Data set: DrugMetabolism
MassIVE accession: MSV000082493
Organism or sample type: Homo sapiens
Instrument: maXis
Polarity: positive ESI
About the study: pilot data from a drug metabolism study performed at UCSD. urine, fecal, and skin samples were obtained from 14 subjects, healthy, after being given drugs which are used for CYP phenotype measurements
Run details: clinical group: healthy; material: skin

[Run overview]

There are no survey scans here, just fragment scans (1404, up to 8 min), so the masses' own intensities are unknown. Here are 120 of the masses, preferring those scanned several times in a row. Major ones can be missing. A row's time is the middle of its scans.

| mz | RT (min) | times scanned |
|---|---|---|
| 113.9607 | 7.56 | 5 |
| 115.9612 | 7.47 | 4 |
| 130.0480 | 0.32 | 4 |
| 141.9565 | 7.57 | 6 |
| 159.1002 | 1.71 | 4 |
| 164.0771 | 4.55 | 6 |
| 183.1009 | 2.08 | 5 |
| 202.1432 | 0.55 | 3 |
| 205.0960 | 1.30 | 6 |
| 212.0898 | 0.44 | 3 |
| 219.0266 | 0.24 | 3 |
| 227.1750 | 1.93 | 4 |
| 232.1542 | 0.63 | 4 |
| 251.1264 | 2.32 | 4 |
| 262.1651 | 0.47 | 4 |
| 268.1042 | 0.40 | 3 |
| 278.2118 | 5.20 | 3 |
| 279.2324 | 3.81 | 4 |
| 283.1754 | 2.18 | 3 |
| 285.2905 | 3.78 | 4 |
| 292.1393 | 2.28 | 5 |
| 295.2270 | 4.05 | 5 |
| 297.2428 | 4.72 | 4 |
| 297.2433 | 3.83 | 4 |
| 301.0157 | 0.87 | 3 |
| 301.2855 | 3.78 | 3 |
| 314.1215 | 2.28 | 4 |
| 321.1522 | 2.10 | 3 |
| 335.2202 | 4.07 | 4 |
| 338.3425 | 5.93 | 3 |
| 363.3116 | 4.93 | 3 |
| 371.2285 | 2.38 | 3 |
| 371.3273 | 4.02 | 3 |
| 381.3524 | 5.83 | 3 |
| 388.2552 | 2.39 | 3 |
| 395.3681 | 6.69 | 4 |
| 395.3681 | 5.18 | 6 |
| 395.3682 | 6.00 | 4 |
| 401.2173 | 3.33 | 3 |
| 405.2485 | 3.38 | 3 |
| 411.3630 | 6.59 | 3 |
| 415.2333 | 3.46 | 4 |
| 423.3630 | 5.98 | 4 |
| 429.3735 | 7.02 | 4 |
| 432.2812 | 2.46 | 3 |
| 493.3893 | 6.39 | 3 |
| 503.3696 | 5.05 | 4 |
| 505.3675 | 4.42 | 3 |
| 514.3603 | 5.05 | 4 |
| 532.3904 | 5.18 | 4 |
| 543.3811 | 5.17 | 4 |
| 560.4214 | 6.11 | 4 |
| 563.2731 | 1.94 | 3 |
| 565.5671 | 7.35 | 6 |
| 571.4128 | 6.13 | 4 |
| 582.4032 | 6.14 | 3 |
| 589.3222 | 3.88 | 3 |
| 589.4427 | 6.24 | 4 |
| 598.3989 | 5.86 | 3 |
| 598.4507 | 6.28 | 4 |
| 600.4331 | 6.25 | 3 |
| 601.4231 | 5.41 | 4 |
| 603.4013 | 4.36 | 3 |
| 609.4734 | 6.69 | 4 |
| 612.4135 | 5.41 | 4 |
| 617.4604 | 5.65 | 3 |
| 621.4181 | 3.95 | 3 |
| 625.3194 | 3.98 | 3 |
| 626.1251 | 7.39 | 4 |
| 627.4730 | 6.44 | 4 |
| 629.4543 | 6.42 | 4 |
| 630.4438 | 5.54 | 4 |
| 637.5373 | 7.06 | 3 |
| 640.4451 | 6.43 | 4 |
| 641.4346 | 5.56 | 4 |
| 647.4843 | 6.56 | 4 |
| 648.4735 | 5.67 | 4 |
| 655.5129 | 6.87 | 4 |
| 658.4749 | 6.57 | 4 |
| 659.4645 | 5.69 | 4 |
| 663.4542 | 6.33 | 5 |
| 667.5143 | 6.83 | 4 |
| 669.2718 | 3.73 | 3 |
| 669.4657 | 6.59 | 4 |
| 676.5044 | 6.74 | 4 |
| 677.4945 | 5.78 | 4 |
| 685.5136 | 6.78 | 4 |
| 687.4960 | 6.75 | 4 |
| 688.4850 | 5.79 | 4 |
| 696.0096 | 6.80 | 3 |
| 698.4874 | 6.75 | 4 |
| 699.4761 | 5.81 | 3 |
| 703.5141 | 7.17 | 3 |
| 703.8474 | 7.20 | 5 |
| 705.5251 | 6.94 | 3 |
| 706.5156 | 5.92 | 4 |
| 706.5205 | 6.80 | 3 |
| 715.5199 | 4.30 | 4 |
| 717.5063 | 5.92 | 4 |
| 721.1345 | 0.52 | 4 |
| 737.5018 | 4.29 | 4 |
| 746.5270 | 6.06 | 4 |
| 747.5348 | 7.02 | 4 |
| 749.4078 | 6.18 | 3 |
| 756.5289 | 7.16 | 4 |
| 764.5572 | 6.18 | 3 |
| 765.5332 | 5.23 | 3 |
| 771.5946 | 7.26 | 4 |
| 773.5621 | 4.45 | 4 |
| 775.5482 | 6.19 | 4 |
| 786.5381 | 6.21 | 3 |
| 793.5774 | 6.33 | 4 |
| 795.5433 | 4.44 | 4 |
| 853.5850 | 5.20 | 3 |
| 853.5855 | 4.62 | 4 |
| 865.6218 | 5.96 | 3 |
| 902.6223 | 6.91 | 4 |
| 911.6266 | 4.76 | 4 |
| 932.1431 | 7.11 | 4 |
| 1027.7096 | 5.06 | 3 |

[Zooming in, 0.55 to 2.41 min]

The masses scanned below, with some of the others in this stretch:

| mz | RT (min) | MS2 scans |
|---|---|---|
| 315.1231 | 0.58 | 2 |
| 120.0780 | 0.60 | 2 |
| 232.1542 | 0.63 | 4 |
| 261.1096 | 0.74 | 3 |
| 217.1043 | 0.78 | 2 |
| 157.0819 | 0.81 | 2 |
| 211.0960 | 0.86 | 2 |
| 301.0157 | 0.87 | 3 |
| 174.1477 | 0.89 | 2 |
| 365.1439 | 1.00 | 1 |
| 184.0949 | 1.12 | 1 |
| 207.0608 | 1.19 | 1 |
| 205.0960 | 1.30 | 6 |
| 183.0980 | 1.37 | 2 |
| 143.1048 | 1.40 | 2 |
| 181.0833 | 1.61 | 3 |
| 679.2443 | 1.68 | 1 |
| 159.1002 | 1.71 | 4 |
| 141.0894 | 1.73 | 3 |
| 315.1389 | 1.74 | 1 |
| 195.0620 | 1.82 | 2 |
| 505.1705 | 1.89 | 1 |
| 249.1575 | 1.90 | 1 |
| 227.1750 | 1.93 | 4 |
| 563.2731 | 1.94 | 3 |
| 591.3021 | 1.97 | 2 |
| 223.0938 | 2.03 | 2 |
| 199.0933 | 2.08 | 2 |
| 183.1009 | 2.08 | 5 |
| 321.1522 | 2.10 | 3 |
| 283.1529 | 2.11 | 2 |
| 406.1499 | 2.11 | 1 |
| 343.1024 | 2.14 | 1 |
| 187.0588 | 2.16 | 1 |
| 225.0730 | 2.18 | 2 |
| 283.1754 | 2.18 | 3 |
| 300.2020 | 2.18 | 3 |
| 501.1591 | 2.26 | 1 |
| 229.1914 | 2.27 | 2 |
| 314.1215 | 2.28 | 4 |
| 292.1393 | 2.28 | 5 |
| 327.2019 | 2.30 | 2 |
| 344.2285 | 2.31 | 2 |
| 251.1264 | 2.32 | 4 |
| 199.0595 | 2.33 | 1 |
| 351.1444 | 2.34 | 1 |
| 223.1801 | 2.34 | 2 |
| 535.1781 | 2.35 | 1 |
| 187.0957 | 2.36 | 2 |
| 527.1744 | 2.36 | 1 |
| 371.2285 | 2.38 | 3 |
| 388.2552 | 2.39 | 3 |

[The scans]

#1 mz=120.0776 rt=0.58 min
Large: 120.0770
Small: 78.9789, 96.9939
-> Best ion formula, uncertain: C3H10N3O2+. A better scan would help confirm this.

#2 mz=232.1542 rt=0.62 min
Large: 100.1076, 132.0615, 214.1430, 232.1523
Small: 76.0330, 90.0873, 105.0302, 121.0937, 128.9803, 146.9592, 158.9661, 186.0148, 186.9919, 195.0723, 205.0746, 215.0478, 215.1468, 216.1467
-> Neutral losses: H2O to 214.1430. Best ion formula, uncertain: C11H22NO4+.

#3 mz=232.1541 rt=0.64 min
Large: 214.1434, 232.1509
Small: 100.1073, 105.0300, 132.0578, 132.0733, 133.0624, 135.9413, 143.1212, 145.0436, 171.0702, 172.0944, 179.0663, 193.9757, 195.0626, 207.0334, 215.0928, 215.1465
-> Neutral losses: H2O to 214.1434. Ranked ion formulas (unconfirmed): C11H22NO4+ 0.25.

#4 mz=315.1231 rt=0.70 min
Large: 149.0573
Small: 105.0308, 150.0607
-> Best ion formula, uncertain: C18H19O5+. A better scan would help confirm this. Some main peaks are unassigned, so the spectrum may be mixed.

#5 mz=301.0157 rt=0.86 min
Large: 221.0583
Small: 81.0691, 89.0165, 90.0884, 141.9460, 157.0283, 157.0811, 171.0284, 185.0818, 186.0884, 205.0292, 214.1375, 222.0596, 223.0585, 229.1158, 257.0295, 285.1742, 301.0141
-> Neutral losses: SO3 to 221.0583. Ranked ion formulas (unconfirmed): C10H10ClN4O3S+ 0.08.

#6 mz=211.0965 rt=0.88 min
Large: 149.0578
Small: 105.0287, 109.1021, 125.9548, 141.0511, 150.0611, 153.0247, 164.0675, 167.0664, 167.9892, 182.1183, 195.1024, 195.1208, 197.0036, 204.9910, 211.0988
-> Likely 2-(2-Hydroxyethoxy)ethyl benzoate, O=C(OCCOCCO)c1ccccc1 (C11H14O4, [M+H]+). Confidence 0.71. Likely class: Benzene and substituted derivatives. A better scan would help confirm this.
Candidates for C11H14O4 [M+H]+, with the chance of each: 2-(2-Hydroxyethoxy)ethyl benzoate, O=C(OCCOCCO)c1ccccc1: 71% | other: 29%

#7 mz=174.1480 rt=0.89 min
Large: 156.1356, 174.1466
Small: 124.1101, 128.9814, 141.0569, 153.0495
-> Best ion formula, uncertain: C9H20NO2+.

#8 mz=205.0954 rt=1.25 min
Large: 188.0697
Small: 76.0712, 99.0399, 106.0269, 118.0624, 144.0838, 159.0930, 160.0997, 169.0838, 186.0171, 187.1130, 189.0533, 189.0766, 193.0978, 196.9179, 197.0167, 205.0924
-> Ion C11H13N2O2+, likely [M+H]+ of C11H12N2O2; structure open. Confidence 0.95.
Candidates for C11H12N2O2 [M+H]+, with the chance of each: Tryptophan, NC(Cc1c[nH]c2ccccc12)C(=O)O: 39% | 2-(1H-indol-3-ylmethylamino)acetic acid, O=C(O)CNCc1c[nH]c2ccccc12: 20% | other: 41%

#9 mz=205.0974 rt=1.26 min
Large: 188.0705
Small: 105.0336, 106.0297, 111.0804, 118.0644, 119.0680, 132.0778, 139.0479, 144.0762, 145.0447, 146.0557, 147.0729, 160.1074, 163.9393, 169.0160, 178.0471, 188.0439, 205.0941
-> Neutral losses: NH3 to 188.0705. Ion C11H13N2O2+, likely [M+H]+ of C11H12N2O2; structure open. Confidence 0.88.
Candidates for C11H12N2O2 [M+H]+, with the chance of each: Tryptophan, NC(Cc1c[nH]c2ccccc12)C(=O)O: 33% | 2-(1H-indol-3-ylmethylamino)acetic acid, O=C(O)CNCc1c[nH]c2ccccc12: 4% | other: 63%

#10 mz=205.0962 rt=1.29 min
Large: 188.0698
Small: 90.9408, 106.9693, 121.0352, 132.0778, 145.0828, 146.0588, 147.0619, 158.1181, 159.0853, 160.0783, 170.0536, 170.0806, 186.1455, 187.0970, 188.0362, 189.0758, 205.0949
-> Neutral losses: NH3 to 188.0698. Assigned ions: 188.0698 C11H10NO2+, 146.0588 C9H8NO+. Ion C11H13N2O2+, likely [M+H]+ of C11H12N2O2; structure open. Confidence 0.85.

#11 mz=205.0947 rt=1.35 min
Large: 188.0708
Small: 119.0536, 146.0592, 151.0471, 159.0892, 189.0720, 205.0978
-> Fragment formulas: 188.0708 C11H10NO2+, 146.0592 C9H8NO+. Likely Tryptophan, NC(Cc1c[nH]c2ccccc12)C(=O)O (C11H12N2O2, [M+H]+). Confidence 0.82. Likely class: Indoles and derivatives.
Candidates for C11H12N2O2 [M+H]+, with the chance of each: Tryptophan, NC(Cc1c[nH]c2ccccc12)C(=O)O: 82% | other: 18%

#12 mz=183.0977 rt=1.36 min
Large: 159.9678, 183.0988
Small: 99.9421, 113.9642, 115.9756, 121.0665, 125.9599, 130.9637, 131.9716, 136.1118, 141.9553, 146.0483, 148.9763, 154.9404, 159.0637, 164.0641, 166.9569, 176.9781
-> Likely inorganic or metal-containing ion. A better scan would help confirm this. Confidence 0.77.

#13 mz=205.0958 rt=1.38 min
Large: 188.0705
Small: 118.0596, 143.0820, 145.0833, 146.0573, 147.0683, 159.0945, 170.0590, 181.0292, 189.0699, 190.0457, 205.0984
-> Neutral losses: NH3 to 188.0705. Likely Tryptophan, NC(Cc1c[nH]c2ccccc12)C(=O)O (C11H12N2O2, [M+H]+). A better scan would help confirm this. Confidence 0.71.
Candidates for C11H12N2O2 [M+H]+, with the chance of each: Tryptophan, NC(Cc1c[nH]c2ccccc12)C(=O)O: 71% | other: 29%

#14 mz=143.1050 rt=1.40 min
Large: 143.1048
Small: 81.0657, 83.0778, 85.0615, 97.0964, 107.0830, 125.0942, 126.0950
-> Neutral losses: H2O to 125.0942, 2 H2O to 107.0830. Ion formula C8H15O2+; adduct and structure open. A better scan would help confirm this.

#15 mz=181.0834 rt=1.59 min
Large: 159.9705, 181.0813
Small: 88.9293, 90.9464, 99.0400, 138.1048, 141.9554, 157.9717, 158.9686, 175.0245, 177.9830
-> Likely inorganic or metal-containing ion. A better scan would help confirm this. Confidence 0.78.

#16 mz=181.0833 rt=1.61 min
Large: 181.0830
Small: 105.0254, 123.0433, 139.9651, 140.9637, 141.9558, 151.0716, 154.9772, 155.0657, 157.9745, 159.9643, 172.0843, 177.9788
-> Likely inorganic or metal-containing ion. A better scan would help confirm this. Confidence 0.77.

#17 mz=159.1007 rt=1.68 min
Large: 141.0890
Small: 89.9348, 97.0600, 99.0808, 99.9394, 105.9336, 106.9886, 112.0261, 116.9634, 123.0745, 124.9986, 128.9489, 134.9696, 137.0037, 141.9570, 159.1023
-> Neutral losses: H2O to 141.0890. Ion C8H15O3+, likely [M+H]+ of C8H14O3; structure open. A better scan would help confirm this. Confidence 0.91.

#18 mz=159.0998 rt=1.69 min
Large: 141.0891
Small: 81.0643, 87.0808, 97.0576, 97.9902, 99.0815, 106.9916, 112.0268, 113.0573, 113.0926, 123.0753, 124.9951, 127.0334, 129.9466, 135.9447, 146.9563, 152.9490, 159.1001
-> Neutral losses: H2O to 141.0891. Ion C8H15O3+, likely [M+H]+ of C8H14O3; structure open. A better scan would help confirm this. Confidence 0.77.

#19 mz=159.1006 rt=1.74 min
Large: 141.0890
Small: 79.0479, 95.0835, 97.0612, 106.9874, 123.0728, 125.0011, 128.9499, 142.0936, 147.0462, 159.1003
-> Neutral losses: H2O to 141.0890. Ion C8H15O3+, likely [M+H]+ of C8H14O3; structure open. A better scan would help confirm this. Confidence 0.89.

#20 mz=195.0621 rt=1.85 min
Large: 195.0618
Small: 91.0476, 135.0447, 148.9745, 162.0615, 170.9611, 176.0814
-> Best ion formula, uncertain: C8H12NaO4+. A better scan would help confirm this.

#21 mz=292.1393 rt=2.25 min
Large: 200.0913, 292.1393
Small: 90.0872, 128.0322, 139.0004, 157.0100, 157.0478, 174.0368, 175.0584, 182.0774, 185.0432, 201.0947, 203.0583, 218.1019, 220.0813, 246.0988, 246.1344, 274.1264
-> Ion C12H22NO7+, likely [M+H]+ of C12H21NO7; structure open. Confidence 0.97. Likely class: Carboxylic acids and derivatives.

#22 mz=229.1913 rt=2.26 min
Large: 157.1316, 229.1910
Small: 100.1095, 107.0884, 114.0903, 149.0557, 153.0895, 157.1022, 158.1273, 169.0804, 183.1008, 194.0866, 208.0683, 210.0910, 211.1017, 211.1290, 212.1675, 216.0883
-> Best ion formula, uncertain: C12H25N2O2+. Confidence 0.53.

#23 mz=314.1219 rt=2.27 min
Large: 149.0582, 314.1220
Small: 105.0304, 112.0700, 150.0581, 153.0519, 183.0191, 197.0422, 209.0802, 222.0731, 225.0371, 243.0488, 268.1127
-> Elutes with scan 21, and together they fit one molecule, C12H21NO7, as [M+H]+ there and [M+Na]+ here. Without that clue: Ranked ion formulas (unconfirmed): C12H21NNaO7+ 0.12.

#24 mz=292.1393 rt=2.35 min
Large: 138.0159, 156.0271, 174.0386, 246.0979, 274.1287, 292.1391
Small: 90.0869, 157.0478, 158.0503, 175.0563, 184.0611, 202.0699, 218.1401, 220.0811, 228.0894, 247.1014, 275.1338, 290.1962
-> Neutral losses: H2O to 274.1287, C2H6O to 246.0979. Assigned product ions: 246.0979 C10H16NO6+, 174.0386 C6H8NO5+. Ion C12H22NO7+, likely [M+H]+ of C12H21NO7; structure open. Confidence 0.89. Likely class: Carboxylic acids and derivatives.

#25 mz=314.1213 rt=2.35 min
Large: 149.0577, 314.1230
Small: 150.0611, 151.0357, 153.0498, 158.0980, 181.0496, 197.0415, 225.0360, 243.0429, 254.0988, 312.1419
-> Appears at about the same time as scan 21, and the two masses fit one molecule, C12H21NO7, as [M+H]+ there and [M+Na]+ here. That would make the ion C12H21NNaO7+.

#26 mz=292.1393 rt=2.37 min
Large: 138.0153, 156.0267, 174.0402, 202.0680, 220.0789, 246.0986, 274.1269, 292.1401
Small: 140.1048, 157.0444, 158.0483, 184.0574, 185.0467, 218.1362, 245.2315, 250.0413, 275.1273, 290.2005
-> Neutral losses: H2O to 274.1269, C2H6O to 246.0986. Peaks explained: 246.0986 C10H16NO6+, 174.0402 C6H8NO5+. Ion C12H22NO7+, likely [M+H]+ of C12H21NO7; structure open. Confidence 0.84.

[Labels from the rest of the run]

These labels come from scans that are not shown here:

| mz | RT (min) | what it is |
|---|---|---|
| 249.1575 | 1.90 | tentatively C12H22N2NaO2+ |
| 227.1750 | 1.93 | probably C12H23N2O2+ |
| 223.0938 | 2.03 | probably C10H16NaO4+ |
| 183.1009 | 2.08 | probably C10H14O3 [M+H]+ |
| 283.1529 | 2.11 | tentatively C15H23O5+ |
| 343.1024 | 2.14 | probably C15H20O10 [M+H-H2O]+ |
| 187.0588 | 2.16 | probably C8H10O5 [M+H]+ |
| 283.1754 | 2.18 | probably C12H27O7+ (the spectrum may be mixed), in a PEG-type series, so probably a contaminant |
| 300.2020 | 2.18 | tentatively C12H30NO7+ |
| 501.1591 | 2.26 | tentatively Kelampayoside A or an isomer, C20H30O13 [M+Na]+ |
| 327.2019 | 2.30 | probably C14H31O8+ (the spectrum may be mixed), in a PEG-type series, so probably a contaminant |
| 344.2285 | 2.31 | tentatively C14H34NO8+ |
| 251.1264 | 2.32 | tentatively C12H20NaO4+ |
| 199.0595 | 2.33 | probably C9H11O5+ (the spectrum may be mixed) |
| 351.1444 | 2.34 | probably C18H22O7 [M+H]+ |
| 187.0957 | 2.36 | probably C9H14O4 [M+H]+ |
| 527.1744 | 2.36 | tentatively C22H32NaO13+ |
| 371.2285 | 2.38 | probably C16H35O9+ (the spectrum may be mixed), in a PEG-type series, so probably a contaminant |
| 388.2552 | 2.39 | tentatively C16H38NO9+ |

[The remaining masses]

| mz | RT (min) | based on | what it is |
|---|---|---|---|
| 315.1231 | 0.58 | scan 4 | tentatively C18H19O5+ (the spectrum may be mixed) |
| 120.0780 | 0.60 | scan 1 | tentatively C3H10N3O2+ |
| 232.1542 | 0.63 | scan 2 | tentatively C11H22NO4+ |
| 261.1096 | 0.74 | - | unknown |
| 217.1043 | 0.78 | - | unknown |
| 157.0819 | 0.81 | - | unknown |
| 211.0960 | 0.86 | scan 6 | likely 2-(2-Hydroxyethoxy)ethyl benzoate, C11H14O4 [M+H]+, usually a lab contaminant |
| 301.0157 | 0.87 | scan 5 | unknown |
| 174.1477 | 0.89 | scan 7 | tentatively C9H20NO2+ |
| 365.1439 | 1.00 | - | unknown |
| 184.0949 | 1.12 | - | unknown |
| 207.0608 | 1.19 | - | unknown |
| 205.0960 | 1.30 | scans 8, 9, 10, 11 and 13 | likely Tryptophan, C11H12N2O2 [M+H]+ |
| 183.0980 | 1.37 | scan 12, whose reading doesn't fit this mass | unknown |
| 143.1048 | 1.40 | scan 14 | probably C8H15O2+ |
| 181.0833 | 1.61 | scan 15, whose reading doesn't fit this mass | unknown |
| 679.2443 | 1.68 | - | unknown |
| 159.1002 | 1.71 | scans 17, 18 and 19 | probably C8H14O3 [M+H]+ |
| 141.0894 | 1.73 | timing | probably [M+H-H2O]+ of the molecule that gives 159.1002 (C8H14O3) |
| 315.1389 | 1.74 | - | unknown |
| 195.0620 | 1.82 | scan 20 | tentatively C8H12NaO4+ |
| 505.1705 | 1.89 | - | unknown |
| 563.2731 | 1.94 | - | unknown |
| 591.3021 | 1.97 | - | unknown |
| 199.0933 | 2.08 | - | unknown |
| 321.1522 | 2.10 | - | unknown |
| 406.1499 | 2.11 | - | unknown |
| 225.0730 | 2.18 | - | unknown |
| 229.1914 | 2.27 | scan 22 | tentatively C12H25N2O2+ |
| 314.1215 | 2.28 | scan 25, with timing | probably [M+Na]+ of the molecule that gives 292.1393 (C12H21NO7) |
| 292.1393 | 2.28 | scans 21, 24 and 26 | probably C12H21NO7 [M+H]+ |
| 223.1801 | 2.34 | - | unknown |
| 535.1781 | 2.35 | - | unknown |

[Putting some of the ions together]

- At 1.71 min, 2 masses probably come from one molecule, C8H14O3: 159.1002 [M+H]+ and 141.0894 [M+H-H2O]+.
- At 2.28 min, 2 masses probably come from one molecule, C12H21NO7: 292.1393 [M+H]+ and 314.1215 [M+Na]+.